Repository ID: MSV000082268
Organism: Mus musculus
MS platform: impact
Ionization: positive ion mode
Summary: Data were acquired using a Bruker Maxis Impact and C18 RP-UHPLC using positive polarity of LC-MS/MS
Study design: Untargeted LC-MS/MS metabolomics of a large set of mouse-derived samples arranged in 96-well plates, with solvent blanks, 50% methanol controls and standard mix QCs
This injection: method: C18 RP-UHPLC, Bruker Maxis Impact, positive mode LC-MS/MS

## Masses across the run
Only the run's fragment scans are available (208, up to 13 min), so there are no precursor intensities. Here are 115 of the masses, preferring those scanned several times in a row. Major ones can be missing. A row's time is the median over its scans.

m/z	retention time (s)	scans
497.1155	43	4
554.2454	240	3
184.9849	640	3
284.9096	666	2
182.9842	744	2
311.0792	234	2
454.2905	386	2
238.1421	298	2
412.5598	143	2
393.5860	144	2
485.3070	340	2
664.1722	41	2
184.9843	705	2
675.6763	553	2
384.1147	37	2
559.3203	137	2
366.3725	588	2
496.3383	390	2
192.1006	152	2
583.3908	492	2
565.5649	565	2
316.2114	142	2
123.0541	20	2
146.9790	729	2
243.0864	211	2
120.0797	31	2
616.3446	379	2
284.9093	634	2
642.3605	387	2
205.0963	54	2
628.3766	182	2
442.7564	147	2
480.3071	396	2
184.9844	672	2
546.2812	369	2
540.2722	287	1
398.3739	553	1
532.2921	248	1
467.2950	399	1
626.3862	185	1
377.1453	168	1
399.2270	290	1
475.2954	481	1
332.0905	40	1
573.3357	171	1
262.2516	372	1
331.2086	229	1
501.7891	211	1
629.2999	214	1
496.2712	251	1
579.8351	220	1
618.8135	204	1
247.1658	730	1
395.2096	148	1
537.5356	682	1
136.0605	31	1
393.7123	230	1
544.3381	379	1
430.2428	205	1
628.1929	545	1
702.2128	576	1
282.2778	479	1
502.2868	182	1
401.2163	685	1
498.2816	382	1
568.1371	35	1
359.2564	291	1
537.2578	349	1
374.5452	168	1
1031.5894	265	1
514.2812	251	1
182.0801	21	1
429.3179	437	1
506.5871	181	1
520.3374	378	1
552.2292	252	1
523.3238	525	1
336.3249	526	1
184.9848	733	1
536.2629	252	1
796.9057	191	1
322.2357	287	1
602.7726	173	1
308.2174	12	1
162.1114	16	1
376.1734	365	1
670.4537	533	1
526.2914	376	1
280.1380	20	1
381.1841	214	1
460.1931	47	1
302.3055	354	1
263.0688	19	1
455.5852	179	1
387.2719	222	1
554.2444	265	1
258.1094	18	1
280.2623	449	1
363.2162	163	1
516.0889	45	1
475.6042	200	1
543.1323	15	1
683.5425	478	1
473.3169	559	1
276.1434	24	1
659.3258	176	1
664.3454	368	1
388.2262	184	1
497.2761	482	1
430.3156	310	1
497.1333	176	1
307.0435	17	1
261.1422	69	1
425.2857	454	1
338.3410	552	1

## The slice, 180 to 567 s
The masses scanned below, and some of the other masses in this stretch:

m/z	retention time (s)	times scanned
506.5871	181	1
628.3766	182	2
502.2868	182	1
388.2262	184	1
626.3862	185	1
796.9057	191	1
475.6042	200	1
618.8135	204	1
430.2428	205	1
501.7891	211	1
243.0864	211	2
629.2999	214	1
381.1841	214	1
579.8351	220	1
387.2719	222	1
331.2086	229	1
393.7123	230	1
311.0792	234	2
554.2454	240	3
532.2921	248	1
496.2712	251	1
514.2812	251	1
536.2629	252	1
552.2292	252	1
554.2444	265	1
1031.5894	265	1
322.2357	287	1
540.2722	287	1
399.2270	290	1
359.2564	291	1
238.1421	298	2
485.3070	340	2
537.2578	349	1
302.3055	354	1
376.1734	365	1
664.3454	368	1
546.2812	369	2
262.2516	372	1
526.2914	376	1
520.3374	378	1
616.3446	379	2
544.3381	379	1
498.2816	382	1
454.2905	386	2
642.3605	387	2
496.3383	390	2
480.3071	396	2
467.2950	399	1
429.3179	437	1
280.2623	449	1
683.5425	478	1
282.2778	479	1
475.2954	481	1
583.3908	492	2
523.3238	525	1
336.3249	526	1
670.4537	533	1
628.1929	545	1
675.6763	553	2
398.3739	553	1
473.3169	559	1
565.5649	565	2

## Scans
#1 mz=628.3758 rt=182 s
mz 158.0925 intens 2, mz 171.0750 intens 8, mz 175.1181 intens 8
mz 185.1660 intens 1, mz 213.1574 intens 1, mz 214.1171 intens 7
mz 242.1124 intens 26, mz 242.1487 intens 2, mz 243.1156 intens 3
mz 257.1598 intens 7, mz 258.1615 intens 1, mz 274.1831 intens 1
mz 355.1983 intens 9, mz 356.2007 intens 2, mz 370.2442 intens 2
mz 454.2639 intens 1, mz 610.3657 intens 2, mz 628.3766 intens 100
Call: C27H50N9O8+; most likely C27H49N9O8 as [M+H]+. No structure assigned. (p = 0.81) Class: Carboxylic acids and derivatives.

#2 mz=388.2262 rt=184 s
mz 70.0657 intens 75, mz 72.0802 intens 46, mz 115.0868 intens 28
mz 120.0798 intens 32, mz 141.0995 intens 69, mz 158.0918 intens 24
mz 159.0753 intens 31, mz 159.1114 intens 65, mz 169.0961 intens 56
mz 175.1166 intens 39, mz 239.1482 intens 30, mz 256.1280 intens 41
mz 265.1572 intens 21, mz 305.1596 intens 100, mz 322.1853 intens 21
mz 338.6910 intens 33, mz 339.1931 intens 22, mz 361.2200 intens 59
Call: Fragments with one fitting formula: 120.0798 C8H10N+, 115.0868 C5H11N2O+, 72.0802 C4H10N+, 70.0657 C4H8N+. Commonly read as 120.0798 (phenylalanine immonium), 70.0657 (proline immonium), though other structures fit. Formula: undetermined. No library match.

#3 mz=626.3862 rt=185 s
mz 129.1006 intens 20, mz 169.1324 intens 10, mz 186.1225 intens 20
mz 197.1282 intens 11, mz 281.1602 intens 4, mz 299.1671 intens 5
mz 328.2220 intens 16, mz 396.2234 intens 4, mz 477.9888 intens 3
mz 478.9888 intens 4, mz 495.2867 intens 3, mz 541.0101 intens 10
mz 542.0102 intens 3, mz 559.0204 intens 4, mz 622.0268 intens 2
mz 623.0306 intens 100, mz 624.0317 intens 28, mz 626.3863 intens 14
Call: C29H52N7O8+; most likely C29H51N7O8 as [M+H]+. No structure assigned. Much of the strong signal is not assigned to this ion.

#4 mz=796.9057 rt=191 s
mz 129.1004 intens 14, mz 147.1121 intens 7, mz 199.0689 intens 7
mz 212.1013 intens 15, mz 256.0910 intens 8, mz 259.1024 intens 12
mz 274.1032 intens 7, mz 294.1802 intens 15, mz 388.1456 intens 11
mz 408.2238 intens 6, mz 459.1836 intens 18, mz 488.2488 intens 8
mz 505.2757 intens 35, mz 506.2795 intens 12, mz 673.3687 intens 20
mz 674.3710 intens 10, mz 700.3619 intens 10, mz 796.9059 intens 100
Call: Formula: undetermined. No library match.

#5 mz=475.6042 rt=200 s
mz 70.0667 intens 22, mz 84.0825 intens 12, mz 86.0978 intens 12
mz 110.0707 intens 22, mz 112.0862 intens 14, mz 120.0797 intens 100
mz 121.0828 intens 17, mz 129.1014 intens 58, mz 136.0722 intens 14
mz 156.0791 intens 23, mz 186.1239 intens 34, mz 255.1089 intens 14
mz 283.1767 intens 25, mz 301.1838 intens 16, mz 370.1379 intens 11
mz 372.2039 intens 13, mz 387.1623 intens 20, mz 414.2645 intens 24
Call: Fragments with one fitting formula: 156.0791 C11H10N+, 120.0797 C8H10N+. Commonly read as 120.0797 (phenylalanine immonium), though other structures fit. Formula: undetermined. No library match.

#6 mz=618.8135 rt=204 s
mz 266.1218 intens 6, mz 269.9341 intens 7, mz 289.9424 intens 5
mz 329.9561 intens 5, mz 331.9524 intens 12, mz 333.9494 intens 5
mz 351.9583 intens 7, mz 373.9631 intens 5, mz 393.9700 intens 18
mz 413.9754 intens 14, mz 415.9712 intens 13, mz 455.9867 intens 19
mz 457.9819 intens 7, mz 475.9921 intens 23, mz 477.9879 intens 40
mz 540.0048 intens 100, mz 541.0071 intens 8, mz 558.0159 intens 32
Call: Reads as inorganic or metal-containing ion. (p = 0.80)

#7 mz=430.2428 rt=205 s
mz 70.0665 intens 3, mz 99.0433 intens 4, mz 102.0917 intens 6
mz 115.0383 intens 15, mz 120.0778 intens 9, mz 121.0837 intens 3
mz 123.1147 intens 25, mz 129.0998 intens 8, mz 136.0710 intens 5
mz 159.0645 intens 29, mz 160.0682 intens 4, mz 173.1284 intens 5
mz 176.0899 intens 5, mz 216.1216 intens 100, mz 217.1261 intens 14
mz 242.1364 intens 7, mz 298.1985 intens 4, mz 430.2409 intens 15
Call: Likely COC(=O)CCC(=O)OCCN1C(C)(C)CC(OC(=O)CCC(=O)OC)CC1(C)C (C21H35NO8, [M+H]+). (p = 0.77). Class: Carboxylic acids and derivatives.
Candidates for C21H35NO8 [M+H]+, with the chance of each:
COC(=O)CCC(=O)OCCN1C(C)(C)CC(OC(=O)CCC(=O)OC)CC1(C)C 0.77
other 0.23

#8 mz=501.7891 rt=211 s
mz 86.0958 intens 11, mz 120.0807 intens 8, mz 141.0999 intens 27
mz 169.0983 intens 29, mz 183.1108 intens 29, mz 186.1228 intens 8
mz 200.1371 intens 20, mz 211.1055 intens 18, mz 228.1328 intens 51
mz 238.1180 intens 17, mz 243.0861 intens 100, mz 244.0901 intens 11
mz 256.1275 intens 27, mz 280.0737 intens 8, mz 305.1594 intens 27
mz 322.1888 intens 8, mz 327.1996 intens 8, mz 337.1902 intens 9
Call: Fragments with one fitting formula: 120.0807 C8H10N+, 86.0958 C5H12N+. Formula: undetermined. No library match.

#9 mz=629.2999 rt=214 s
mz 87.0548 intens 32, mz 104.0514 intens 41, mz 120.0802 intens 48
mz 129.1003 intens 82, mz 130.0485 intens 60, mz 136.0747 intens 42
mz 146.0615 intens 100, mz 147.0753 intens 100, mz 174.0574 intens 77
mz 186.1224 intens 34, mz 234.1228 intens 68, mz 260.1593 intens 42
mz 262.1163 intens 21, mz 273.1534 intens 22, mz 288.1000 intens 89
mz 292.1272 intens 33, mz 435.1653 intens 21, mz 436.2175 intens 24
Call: Fragments with one fitting formula: 130.0485 C5H8NO3+, 120.0802 C8H10N+, 87.0548 C3H7N2O+. Commonly read as 120.0802 (phenylalanine immonium), though other structures fit. Formula: undetermined. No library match.

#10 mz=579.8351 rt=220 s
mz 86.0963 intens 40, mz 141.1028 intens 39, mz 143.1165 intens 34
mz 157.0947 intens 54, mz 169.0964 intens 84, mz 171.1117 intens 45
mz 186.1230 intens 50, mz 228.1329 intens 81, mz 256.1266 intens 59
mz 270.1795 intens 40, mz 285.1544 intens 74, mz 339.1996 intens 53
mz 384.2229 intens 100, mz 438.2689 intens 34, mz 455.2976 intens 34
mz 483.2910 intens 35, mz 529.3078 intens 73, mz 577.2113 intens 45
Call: Fragments with one fitting formula: 86.0963 C5H12N+. Commonly read as 86.0963 (leucine or isoleucine immonium), though other structures fit. Formula: undetermined. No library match.

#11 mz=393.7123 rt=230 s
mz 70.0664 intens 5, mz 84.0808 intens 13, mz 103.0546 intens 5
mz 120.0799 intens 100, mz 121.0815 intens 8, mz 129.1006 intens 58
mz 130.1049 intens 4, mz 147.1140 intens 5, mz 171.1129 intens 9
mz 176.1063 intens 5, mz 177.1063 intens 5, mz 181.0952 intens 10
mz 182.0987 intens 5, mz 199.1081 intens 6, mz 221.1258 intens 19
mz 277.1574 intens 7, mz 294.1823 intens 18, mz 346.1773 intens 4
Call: Fragments with one fitting formula: 120.0799 C8H10N+, 103.0546 C8H7+, 84.0808 C5H10N+. Commonly read as 120.0799 (phenylalanine immonium), though other structures fit. Formula: undetermined. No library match.

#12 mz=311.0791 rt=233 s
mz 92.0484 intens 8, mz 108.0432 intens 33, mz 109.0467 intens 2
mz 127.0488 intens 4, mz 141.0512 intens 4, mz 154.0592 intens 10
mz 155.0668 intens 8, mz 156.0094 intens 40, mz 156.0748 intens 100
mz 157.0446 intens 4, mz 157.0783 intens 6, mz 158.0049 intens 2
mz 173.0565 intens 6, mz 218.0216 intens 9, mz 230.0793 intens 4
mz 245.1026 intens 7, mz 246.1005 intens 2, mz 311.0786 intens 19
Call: Likely Sulfadimethoxine, COc1cc(NS(=O)(=O)c2ccc(N)cc2)nc(OC)n1 (C12H14N4O4S, [M+H]+). (p = 0.79). Class: Benzene and substituted derivatives.
Candidates for C12H14N4O4S [M+H]+, with the chance of each:
Sulfadimethoxine, COc1cc(NS(=O)(=O)c2ccc(N)cc2)nc(OC)n1 0.79
sulphamoprine, COc1cc(OC)nc(NS(=O)(=O)c2ccc(N)cc2)n1 0.09
Sulfadoxine, COc1ncnc(NS(=O)(=O)c2ccc(N)cc2)c1OC 0.05
other 0.07

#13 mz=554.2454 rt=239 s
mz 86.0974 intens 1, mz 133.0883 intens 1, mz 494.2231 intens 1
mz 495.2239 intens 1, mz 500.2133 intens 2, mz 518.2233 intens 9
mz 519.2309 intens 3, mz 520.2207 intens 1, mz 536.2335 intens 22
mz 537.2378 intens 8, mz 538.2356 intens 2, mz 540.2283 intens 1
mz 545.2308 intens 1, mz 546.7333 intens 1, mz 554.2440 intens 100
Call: Neutral losses: H2O to 536.2335, 2 H2O to 518.2233, 3 H2O to 500.2133. Formula: undetermined. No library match.

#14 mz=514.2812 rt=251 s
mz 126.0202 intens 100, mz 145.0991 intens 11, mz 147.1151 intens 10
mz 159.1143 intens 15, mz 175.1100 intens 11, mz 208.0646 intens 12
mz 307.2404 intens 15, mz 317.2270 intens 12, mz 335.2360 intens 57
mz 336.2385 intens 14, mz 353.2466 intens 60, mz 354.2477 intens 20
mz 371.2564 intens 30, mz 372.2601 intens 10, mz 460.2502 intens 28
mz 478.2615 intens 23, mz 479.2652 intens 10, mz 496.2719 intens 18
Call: Neutral losses: 3 H2O to 460.2502. [M+H]+ of C26H43NO7S; best candidate, uncertain: 7-oxo-taurodeoxycholate, CC(CCC(=O)NCCS(=O)(=O)O)C1CCC2C3C(=O)CC4CC(O)CCC4(C)C3CC(O)C12C. (p = 0.66). Class: Steroids and steroid derivatives.
Candidates for C26H43NO7S [M+H]+, with the chance of each:
7-oxo-taurodeoxycholate, CC(CCC(=O)NCCS(=O)(=O)O)C1CCC2C3C(=O)CC4CC(O)CCC4(C)C3CC(O)C12C 0.66
other 0.34

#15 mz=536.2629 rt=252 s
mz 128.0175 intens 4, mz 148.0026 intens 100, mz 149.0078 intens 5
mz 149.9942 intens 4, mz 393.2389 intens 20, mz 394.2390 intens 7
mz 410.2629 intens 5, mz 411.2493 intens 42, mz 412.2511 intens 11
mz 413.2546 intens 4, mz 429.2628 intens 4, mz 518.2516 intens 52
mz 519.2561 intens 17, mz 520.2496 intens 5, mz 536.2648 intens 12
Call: Comes out with scan 14, and the two masses fit one molecule, C26H43NO7S, as [M+H]+ there and [M+Na]+ here. Going by this scan only: Neutral losses: H2O to 518.2516. [M+Na]+ of C26H43NO7S; a weak lead is CC(CCC(=O)NCCS(=O)(=O)O)C1CCC2C3C(O)CC4CC(O)CCC4(C)C3CC(=O)C12C or something close to it. (p = 0.63) Class: Steroids and steroid derivatives.

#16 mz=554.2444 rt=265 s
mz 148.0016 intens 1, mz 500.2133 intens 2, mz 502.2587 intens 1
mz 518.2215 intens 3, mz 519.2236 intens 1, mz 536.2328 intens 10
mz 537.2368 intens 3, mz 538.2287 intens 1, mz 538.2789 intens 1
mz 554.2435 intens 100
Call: Neutral losses: H2O to 536.2328, 2 H2O to 518.2215, 3 H2O to 500.2133. Formula: undetermined. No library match.

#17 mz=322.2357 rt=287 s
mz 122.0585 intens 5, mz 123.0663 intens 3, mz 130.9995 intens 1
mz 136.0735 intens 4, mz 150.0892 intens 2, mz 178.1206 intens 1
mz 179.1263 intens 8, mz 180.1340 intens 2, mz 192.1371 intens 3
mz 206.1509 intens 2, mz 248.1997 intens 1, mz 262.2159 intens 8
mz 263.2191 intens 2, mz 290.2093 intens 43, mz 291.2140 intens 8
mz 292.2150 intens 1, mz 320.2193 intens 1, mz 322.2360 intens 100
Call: Neutral losses: CH4O to 290.2093. [M+H]+ of C19H31NO3; a weak lead is methyl 12-(5-hydroxy-6-methyl-2-pyridinyl)dodecanoate, COC(=O)CCCCCCCCCCCc1ccc(O)c(C)n1 or something close to it. (p = 0.50).
Candidates for C19H31NO3 [M+H]+, with the chance of each:
methyl 12-(5-hydroxy-6-methyl-2-pyridinyl)dodecanoate, COC(=O)CCCCCCCCCCCc1ccc(O)c(C)n1 0.27
other 0.73

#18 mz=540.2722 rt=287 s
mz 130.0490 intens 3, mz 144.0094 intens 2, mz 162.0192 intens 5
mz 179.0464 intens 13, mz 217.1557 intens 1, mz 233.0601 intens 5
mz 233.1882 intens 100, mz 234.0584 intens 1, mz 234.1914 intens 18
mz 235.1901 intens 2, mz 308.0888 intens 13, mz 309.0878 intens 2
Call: Best ion formula, uncertain: C26H42N3O7S+. (p = 0.78) Class: Carboxylic acids and derivatives.

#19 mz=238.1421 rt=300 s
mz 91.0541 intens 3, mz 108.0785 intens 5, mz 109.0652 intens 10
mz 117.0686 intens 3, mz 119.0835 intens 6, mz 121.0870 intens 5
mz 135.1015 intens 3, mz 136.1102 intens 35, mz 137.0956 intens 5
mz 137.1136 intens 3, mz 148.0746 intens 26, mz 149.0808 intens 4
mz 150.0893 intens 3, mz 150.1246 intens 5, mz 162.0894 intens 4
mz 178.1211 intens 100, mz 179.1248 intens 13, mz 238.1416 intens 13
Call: Neutral losses: C2H4O2 to 178.1211. C13H20NO3+; most likely C13H19NO3 as [M+H]+. No structure assigned. (p = 0.85)

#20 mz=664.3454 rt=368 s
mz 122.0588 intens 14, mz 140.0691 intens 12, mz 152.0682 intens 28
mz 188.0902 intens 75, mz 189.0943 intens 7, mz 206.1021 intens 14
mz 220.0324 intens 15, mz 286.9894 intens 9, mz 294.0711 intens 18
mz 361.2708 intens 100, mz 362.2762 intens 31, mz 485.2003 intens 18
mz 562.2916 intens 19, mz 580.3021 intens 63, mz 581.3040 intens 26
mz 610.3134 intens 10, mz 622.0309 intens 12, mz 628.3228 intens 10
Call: Neutral losses: 3 H2O to 610.3134. C31H55NO12P+; most likely C31H54NO12P as [M+H]+. No structure assigned. (p = 0.81).
Candidates for C31H54NO12P [M+H]+, with the chance of each:
CCCCCC=CCC=CCC=CCC=CCCCC(=O)OC(CO)COP(=O)(O)OCCNCC1(O)OCC(O)C(O)C1O (in silico) 0.13
CCCCCC=CCC=CCC=CCC=CCCCC(=O)OCC(O)COP(=O)(O)OCCNCC1(O)OCC(O)C(O)C1O (in silico) 0.06
other 0.81

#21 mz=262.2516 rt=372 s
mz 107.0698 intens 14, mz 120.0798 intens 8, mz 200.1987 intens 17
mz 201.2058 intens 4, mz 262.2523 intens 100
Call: The ion is C18H32N+. A better scan would help confirm this.

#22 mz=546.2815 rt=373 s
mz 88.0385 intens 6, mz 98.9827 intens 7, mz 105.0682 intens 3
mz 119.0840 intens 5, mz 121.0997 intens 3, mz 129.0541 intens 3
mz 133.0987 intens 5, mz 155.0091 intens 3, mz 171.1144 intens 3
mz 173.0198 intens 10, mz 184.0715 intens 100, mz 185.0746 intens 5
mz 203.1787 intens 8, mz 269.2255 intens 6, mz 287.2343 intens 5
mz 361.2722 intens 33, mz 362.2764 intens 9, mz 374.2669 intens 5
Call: A weak lead: LPS 20:4, C26H44NO9P, [M+H]+. (p = 0.58)

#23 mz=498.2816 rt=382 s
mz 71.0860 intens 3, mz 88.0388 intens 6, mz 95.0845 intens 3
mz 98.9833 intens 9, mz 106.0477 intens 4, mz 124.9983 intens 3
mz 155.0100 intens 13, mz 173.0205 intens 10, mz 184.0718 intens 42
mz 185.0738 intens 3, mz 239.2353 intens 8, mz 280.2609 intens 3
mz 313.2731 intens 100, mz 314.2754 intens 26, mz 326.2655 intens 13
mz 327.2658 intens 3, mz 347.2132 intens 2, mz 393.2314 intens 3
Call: Likely the lipid LPS 16:0 (C22H44NO9P, [M+H]+). (p = 0.74)

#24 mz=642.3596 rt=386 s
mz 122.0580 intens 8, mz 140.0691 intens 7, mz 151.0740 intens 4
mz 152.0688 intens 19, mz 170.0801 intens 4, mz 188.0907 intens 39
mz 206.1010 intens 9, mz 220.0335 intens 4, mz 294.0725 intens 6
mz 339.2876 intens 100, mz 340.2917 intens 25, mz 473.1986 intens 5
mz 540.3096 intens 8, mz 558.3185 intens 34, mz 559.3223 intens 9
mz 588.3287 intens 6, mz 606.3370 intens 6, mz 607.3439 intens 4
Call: Ranked ion formulas (unconfirmed): C36H52NO9+ 0.11. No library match.

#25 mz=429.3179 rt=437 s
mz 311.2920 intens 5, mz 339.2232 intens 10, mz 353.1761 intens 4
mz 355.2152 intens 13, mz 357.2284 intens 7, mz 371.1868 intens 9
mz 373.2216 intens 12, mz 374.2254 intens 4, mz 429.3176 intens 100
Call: Best ion formula, uncertain: C24H45O6+. A better scan would help confirm this.

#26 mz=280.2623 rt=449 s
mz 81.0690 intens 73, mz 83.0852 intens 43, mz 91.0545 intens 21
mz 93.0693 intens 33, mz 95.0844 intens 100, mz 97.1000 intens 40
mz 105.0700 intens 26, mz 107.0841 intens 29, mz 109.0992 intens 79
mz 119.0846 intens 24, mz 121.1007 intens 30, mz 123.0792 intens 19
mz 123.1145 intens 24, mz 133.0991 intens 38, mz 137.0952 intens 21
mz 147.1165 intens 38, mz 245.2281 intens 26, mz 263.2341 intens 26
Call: Neutral losses: NH3 to 263.2341. Likely the lipid FA 18:2 amide (C18H33NO, [M+H]+). (p = 0.77)

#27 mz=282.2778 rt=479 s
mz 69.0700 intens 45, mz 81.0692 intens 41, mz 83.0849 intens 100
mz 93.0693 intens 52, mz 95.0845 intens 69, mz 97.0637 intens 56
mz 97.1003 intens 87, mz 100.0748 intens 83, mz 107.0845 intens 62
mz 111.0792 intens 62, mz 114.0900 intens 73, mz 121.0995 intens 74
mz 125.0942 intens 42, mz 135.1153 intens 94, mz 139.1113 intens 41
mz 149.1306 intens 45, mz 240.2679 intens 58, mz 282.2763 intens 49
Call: A weak lead: FA 18:1 amide, C18H35NO, [M+H]+. (p = 0.51)

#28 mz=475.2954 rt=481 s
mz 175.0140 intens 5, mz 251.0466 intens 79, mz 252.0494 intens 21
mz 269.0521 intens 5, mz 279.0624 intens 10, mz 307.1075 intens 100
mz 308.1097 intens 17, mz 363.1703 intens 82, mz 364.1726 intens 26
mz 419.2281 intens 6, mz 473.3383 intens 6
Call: C28H44O4P+; most likely C28H43O4P as [M+H]+. No structure assigned. (p = 0.90) Class: Organic phosphoric acids and derivatives.

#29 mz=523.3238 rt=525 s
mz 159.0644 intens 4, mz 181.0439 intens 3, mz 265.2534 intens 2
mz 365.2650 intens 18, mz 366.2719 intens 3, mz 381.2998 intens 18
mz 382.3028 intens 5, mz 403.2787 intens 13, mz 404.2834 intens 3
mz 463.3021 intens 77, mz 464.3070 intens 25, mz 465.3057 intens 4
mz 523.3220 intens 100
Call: Neutral losses: C2H4O2 to 463.3021. [M+Na]+ of C27H48O8; a weak lead is 2,3-diacetyloxypropyl 12-acetyloxyoctadecanoate, CCCCCCC(CCCCCCCCCCC(=O)OCC(COC(C)=O)OC(C)=O)OC(C)=O or something close to it. (p = 0.52).
Candidates for C27H48O8 [M+Na]+, with the chance of each:
2,3-diacetyloxypropyl 12-acetyloxyoctadecanoate, CCCCCCC(CCCCCCCCCCC(=O)OCC(COC(C)=O)OC(C)=O)OC(C)=O 0.37
1,3-diacetyloxypropan-2-yl 12-acetyloxyoctadecanoate, CCCCCCC(CCCCCCCCCCC(=O)OC(COC(C)=O)COC(C)=O)OC(C)=O 0.07
CCCCCCCC(CCCCCCCCCC(=O)OCC(COC(C)=O)OC(C)=O)OC(C)=O 0.06
2,3-diacetyloxypropyl 3-acetyloxyoctadecanoate, CCCCCCCCCCCCCCCC(CC(=O)OCC(COC(C)=O)OC(C)=O)OC(C)=O 0.03
other 0.47

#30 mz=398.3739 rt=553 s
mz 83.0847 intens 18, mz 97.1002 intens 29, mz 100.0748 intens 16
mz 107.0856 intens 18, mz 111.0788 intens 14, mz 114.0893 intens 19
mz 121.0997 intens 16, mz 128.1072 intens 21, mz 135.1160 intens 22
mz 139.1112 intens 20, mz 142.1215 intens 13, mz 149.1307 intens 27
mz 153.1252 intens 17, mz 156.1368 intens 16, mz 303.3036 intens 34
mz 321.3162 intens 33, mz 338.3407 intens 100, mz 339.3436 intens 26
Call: Fragments with one fitting formula: 135.1160 C10H15+, 128.1072 C7H14NO+, 107.0856 C8H11+, 97.1002 C7H13+, 83.0847 C6H11+. Formula: undetermined. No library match.

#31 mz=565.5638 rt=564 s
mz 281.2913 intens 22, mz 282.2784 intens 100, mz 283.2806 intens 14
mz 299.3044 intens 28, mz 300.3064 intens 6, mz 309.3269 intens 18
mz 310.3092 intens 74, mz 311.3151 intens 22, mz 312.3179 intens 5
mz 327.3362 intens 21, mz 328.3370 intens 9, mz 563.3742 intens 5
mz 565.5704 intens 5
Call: [M+H]+ of C36H72N2O2; probably N-[2-(hexadecanoylamino)ethyl]octadecanamide, CCCCCCCCCCCCCCCCCC(=O)NCCNC(=O)CCCCCCCCCCCCCCC or a near isomer. (p = 0.73) Class: Fatty Acyls.

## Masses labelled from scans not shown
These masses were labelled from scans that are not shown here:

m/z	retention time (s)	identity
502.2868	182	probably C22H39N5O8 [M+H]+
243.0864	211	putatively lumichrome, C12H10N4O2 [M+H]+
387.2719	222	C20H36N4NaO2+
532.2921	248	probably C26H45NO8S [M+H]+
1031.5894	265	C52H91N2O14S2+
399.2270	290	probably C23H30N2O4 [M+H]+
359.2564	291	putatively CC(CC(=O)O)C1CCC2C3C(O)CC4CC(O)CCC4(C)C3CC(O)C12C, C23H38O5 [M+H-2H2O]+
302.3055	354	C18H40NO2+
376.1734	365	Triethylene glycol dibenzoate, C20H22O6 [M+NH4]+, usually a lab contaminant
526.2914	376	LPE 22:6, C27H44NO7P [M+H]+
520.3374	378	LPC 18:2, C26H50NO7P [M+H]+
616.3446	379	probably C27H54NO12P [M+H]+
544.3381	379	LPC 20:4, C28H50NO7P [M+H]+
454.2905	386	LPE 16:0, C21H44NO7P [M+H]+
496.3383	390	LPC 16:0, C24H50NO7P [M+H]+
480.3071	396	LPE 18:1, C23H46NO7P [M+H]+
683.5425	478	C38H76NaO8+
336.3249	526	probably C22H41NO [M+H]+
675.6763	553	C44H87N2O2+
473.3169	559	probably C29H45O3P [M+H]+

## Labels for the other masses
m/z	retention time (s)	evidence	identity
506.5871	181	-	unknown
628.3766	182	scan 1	probably C27H49N9O8 [M+H]+
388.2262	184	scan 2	unknown
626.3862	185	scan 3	probably C29H51N7O8 [M+H]+ (the spectrum may be mixed)
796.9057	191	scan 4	unknown
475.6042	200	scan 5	unknown
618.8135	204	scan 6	probably an inorganic or metal-containing ion
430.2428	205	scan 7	likely COC(=O)CCC(=O)OCCN1C(C)(C)CC(OC(=O)CCC(=O)OC)CC1(C)C, C21H35NO8 [M+H]+, usually a lab contaminant
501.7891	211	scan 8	unknown
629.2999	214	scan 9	unknown
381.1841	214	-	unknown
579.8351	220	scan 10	unknown
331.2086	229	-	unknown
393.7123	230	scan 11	unknown
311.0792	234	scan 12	likely Sulfadimethoxine, C12H14N4O4S [M+H]+, often an added standard
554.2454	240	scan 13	unknown
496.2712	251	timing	probably [M+H-H2O]+ of the molecule that gives 514.2812 (tentatively 7-oxo-taurodeoxycholate)
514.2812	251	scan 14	tentatively 7-oxo-taurodeoxycholate, C26H43NO7S [M+H]+
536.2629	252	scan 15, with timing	tentatively CC(CCC(=O)NCCS(=O)(=O)O)C1CCC2C3C(O)CC4CC(O)CCC4(C)C3CC(=O)C12C or an isomer, C26H43NO7S [M+Na]+, though it may just be [M+Na]+ of the molecule that gives 514.2812 (tentatively 7-oxo-taurodeoxycholate)
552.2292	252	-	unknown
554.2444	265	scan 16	unknown
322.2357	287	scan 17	tentatively methyl 12-(5-hydroxy-6-methyl-2-pyridinyl)dodecanoate or an isomer, C19H31NO3 [M+H]+
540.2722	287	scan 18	tentatively C26H42N3O7S+
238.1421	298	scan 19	probably C13H19NO3 [M+H]+
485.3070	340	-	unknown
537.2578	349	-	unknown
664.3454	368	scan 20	probably C31H54NO12P [M+H]+
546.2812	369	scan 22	tentatively LPS 20:4, C26H44NO9P [M+H]+
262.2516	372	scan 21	probably C18H32N+
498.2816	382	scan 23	likely LPS 16:0, C22H44NO9P [M+H]+
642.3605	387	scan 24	unknown
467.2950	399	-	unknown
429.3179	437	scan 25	tentatively C24H45O6+
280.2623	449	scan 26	likely FA 18:2 amide, C18H33NO [M+H]+
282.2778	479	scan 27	tentatively FA 18:1 amide, C18H35NO [M+H]+, usually a lab contaminant
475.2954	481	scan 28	probably C28H43O4P [M+H]+
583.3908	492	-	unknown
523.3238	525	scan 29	tentatively 2,3-diacetyloxypropyl 12-acetyloxyoctadecanoate or an isomer, C27H48O8 [M+Na]+
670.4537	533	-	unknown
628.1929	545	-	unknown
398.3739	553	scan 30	unknown
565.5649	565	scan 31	likely N-[2-(hexadecanoylamino)ethyl]octadecanamide or an isomer, C36H72N2O2 [M+H]+, usually a lab contaminant

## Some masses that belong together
- At 251 s, 2 masses probably come from one molecule, tentatively 7-oxo-taurodeoxycholate (C26H43NO7S): 514.2812 [M+H]+ and 496.2712 [M+H-H2O]+.